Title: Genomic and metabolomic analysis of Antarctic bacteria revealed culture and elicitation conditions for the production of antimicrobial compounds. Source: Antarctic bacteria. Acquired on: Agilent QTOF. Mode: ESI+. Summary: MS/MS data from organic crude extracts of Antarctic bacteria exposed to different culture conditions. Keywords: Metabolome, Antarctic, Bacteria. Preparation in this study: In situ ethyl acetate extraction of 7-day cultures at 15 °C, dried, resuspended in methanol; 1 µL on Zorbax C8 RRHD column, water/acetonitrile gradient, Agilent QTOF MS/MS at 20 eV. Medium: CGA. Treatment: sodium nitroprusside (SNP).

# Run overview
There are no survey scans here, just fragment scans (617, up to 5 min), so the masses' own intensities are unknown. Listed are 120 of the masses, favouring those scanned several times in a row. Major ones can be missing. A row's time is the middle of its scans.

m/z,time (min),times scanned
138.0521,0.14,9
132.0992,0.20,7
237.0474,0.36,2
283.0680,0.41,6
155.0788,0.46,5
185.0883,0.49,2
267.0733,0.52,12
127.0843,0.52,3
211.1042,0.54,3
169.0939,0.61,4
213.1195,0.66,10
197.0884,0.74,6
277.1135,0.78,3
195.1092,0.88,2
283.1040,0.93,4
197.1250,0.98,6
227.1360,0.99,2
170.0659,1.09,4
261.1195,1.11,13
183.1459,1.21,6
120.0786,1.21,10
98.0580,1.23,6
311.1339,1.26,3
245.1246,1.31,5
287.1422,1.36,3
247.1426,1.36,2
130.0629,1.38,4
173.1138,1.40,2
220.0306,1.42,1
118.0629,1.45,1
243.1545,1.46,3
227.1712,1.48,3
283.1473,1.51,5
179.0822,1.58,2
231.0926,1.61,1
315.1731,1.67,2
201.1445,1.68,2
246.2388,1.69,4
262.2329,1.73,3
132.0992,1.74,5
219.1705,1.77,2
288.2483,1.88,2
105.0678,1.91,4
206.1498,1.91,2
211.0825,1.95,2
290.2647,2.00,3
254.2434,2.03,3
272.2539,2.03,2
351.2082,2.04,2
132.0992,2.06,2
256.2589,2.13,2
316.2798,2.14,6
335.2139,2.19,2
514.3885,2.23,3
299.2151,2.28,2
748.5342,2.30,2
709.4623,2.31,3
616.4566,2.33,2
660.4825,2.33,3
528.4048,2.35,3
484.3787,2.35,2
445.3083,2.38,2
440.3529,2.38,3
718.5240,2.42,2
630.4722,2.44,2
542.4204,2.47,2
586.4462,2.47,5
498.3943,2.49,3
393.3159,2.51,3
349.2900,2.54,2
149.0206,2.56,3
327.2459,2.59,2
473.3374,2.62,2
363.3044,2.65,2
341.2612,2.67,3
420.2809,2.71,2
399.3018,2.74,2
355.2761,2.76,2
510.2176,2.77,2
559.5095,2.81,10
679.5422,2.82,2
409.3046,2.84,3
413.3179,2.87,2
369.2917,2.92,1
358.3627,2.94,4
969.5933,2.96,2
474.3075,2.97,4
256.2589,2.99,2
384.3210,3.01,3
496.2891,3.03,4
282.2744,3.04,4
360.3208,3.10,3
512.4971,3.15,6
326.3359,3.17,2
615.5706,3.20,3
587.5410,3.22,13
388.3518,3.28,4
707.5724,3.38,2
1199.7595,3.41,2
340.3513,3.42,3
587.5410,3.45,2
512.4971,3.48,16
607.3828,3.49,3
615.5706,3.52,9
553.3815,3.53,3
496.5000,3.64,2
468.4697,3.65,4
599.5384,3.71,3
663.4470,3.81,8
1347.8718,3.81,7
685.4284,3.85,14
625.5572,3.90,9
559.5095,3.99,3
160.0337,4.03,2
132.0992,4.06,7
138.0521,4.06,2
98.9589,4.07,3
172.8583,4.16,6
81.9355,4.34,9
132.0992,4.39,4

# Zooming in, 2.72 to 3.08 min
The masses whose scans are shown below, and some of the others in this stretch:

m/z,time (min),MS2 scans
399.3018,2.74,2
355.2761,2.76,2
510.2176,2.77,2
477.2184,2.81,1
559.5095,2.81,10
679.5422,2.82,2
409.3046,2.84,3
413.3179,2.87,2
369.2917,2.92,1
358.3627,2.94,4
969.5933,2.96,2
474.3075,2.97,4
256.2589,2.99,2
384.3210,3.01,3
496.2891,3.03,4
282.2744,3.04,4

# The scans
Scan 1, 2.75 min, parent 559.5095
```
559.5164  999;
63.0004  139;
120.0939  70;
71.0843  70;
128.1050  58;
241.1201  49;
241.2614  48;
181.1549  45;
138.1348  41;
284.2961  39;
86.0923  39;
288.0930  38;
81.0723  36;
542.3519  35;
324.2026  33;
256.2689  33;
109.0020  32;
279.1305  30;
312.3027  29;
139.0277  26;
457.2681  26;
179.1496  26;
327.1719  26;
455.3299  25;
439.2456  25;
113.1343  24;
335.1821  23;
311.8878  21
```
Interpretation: Ion formula probably C34H68N2NaO2+. This ion alone may not settle the call.

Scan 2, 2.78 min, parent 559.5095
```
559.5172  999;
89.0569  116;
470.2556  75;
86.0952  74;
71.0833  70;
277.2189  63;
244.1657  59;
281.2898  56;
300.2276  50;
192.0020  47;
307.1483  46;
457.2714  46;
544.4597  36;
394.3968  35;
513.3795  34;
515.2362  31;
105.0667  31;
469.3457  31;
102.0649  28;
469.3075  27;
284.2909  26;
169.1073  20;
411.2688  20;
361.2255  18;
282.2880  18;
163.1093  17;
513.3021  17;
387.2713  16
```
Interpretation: Ion formula probably C34H68N2NaO2+. This ion alone may not settle the call.

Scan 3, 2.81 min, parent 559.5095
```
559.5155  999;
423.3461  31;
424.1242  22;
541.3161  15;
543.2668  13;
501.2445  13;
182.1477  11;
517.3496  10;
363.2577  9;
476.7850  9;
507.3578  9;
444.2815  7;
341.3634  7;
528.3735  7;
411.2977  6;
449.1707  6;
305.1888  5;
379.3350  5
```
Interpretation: The ion is C34H68N2NaO2+. This ion alone may not settle the call.

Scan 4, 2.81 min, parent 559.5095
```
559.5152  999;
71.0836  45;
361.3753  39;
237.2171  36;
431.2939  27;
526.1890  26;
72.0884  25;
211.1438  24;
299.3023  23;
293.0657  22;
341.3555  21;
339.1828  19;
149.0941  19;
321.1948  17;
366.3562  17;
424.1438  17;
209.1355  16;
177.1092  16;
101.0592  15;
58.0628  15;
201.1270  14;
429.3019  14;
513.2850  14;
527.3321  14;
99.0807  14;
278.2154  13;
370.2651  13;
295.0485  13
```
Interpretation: Ion formula probably C34H68N2NaO2+. This ion alone may not settle the call.

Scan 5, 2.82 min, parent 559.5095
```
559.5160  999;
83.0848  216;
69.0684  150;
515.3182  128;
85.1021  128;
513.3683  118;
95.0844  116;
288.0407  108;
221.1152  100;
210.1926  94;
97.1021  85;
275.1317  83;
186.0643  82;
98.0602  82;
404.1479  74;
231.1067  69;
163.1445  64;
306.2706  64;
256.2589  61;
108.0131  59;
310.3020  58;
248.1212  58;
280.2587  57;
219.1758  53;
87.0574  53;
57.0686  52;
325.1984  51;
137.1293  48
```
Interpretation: Ion formula probably C34H68N2NaO2+. This ion alone may not settle the call.

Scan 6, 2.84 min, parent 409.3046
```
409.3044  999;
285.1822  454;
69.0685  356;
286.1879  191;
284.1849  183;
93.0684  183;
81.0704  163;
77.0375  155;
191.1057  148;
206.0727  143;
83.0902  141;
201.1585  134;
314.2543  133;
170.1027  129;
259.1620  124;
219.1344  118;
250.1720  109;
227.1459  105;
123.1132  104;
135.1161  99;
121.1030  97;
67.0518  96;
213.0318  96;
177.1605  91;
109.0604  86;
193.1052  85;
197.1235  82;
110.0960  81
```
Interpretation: By mass alone: 81.0704 C6H9+, 69.0685 C5H9+. Formula candidates: C23H41N2O4+ 0.39. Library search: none.

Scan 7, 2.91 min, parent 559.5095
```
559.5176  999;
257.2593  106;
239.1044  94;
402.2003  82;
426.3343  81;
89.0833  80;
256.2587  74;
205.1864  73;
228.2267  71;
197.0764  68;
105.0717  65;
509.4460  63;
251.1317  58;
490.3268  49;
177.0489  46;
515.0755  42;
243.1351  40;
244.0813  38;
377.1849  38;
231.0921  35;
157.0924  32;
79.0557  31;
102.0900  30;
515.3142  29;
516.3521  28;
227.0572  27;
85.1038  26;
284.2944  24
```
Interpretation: Ion formula probably C34H68N2NaO2+. This ion alone may not settle the call.

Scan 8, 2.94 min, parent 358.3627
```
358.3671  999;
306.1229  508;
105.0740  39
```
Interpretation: Ion formula probably C22H48NO2+. A better scan would help confirm this.

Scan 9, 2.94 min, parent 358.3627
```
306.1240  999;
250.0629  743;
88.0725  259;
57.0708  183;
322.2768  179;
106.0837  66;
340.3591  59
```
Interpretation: Ion formula probably C22H48NO2+. A better scan would help confirm this. Some main peaks are unassigned, so the spectrum may be mixed.

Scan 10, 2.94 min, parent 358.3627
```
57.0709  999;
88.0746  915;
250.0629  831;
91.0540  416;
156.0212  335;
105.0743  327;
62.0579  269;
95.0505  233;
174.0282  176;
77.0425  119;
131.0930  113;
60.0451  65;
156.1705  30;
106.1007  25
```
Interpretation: Ion formula probably C22H48NO2+. A better scan would help confirm this.

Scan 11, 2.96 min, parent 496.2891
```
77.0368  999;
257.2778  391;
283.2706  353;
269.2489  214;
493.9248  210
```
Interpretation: Ion formula probably C28H44NNaO3P+. This ion alone may not settle the call.

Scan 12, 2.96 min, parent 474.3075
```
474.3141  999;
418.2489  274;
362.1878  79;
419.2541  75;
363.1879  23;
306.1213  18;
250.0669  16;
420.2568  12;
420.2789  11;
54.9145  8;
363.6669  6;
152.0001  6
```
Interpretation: Ion formula probably C28H45NO3P+.
Structure candidates for C28H44NO3P [M+H]+, most likely first: CC(C)(C)c1ccc(OP(N)(=O)Oc2ccc(C(C)(C)C)cc2C(C)(C)C)c(C(C)(C)C)c1 (in silico) (0.13); not listed (0.87)
Fragment ions: 474.3141 C28H45NO3P+ (precursor); 418.2489 C24H37NO3P+ loss of C4H8; 362.1878 C20H29NO3P+; 306.1213 C16H21NO3P+

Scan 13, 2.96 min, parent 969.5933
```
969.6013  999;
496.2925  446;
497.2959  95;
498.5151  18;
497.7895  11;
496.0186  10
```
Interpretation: Ion formula probably C56H88N2NaO6P2+. This ion alone may not settle the call.

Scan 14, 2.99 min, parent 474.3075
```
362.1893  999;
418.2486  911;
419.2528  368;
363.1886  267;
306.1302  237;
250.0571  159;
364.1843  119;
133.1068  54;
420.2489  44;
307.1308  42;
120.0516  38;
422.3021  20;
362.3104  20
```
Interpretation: Ion formula probably C28H45NO3P+.
Structure candidates for C28H44NO3P [M+H]+, most likely first: CC(C)(C)c1ccc(OP(N)(=O)Oc2ccc(C(C)(C)C)cc2C(C)(C)C)c(C(C)(C)C)c1 (in silico) (0.13); not listed (0.87)
Fragment ions: 418.2486 C24H37NO3P+ loss of C4H8; 362.1893 C20H29NO3P+

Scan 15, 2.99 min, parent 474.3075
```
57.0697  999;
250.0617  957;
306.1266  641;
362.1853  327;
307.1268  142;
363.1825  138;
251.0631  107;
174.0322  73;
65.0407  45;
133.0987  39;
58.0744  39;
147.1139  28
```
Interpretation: C28H45NO3P+; most likely C28H44NO3P as [M+H]+. No structure assigned. Class: Benzene and substituted derivatives.
Structure candidates for C28H44NO3P [M+H]+, most likely first: CC(C)(C)c1ccc(OP(N)(=O)Oc2ccc(C(C)(C)C)cc2C(C)(C)C)c(C(C)(C)C)c1 (in silico) (0.18); not listed (0.82)
Fragment ions: 362.1853 C20H29NO3P+; 306.1266 C16H21NO3P+; 57.0697 C4H9+

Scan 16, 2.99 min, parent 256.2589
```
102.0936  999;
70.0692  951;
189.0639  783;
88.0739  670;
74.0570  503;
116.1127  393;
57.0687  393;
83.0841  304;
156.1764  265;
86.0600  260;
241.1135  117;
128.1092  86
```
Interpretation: No confident formula. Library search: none.

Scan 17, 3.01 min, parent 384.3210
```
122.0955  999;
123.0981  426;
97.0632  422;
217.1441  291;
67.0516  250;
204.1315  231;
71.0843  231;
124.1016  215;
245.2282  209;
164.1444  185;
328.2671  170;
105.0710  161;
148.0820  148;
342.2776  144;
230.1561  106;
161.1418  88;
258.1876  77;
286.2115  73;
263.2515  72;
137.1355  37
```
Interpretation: Likely the lipid FA 18:2 amide of phenylethylamine (C26H41NO, [M+H]+). A better scan would help confirm this.
Fragment ions: 342.2776 C23H36NO+ loss of C3H6; 164.1444 C11H18N+; 122.0955 C8H12N+; 105.0710 C8H9+; 97.0632 C6H9O+; 71.0843 C5H11+

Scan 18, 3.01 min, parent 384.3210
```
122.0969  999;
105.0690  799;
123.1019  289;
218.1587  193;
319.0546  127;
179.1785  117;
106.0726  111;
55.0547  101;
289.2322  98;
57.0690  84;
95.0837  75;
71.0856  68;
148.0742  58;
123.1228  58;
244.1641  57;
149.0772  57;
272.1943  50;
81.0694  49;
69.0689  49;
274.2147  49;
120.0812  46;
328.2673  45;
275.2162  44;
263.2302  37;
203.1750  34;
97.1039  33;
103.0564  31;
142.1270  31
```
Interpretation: Ion formula probably C26H42NO+.
Fragment ions: 274.2147 C18H28NO+; 179.1785 C13H23+; 148.0742 C9H10NO+; 122.0969 C8H12N+; 120.0812 C8H10N+; 105.0690 C8H9+; 95.0837 C7H11+; 81.0694 C6H9+; 71.0856 C5H11+; 69.0689 C5H9+; 57.0690 C4H9+; 55.0547 C4H7+

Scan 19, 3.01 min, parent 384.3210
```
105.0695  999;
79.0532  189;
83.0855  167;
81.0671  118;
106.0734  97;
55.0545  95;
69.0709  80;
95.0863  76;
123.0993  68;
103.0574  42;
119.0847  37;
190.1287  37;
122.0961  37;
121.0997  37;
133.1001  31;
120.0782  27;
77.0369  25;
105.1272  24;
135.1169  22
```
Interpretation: The ion is C26H42NO+. A better scan would help confirm this.
Fragment ions: 105.0695 C8H9+; 95.0863 C7H11+; 83.0855 C6H11+; 79.0532 C6H7+; 69.0709 C5H9+; 55.0545 C4H7+

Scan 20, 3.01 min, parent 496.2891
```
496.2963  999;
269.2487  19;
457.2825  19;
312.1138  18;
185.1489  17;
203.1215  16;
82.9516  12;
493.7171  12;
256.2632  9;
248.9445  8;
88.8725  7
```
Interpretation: Comes out with scan 15, and together they fit one molecule, C28H44NO3P, as [M+H]+ there and [M+Na]+ here. The ion is then C28H44NNaO3P+.

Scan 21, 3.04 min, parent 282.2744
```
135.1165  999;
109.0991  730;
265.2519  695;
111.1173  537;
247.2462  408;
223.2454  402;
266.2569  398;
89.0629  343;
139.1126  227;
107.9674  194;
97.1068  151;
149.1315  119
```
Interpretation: No confident formula. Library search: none.

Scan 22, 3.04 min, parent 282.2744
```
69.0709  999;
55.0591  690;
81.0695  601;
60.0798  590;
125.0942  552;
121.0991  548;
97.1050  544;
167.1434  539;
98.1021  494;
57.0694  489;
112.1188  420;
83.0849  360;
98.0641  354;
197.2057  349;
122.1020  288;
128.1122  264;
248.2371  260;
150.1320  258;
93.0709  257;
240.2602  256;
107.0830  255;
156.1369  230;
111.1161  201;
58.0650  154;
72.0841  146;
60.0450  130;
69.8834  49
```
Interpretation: By mass alone: 69.0709 C5H9+, 60.0798 C3H10N+, 60.0450 C2H6NO+, 58.0650 C3H8N+, 57.0694 C4H9+. No confident formula. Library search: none.

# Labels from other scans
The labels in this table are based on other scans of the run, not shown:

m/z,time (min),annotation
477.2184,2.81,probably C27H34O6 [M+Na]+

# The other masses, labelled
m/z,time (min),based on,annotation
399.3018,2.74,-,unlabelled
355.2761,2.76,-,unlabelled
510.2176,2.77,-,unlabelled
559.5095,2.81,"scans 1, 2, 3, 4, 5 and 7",tentatively C34H68N2NaO2+
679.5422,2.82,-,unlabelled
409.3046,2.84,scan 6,unlabelled
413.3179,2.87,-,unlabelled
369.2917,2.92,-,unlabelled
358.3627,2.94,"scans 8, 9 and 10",tentatively C22H48NO2+
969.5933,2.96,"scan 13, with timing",probably [2M+Na]+ of the molecule that gives 474.3075 (C28H44NO3P)
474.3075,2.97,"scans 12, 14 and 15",probably C28H44NO3P [M+H]+
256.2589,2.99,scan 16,unlabelled
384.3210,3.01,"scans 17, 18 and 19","likely FA 18:2 amide of phenylethylamine, C26H41NO [M+H]+"
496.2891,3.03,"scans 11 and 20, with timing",probably [M+Na]+ of the molecule that gives 474.3075 (C28H44NO3P)
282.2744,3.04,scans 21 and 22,unlabelled

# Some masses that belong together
- At 2.97 min, 3 masses probably come from one molecule, C28H44NO3P: 474.3075 [M+H]+, 496.2891 [M+Na]+ and 969.5933 [2M+Na]+.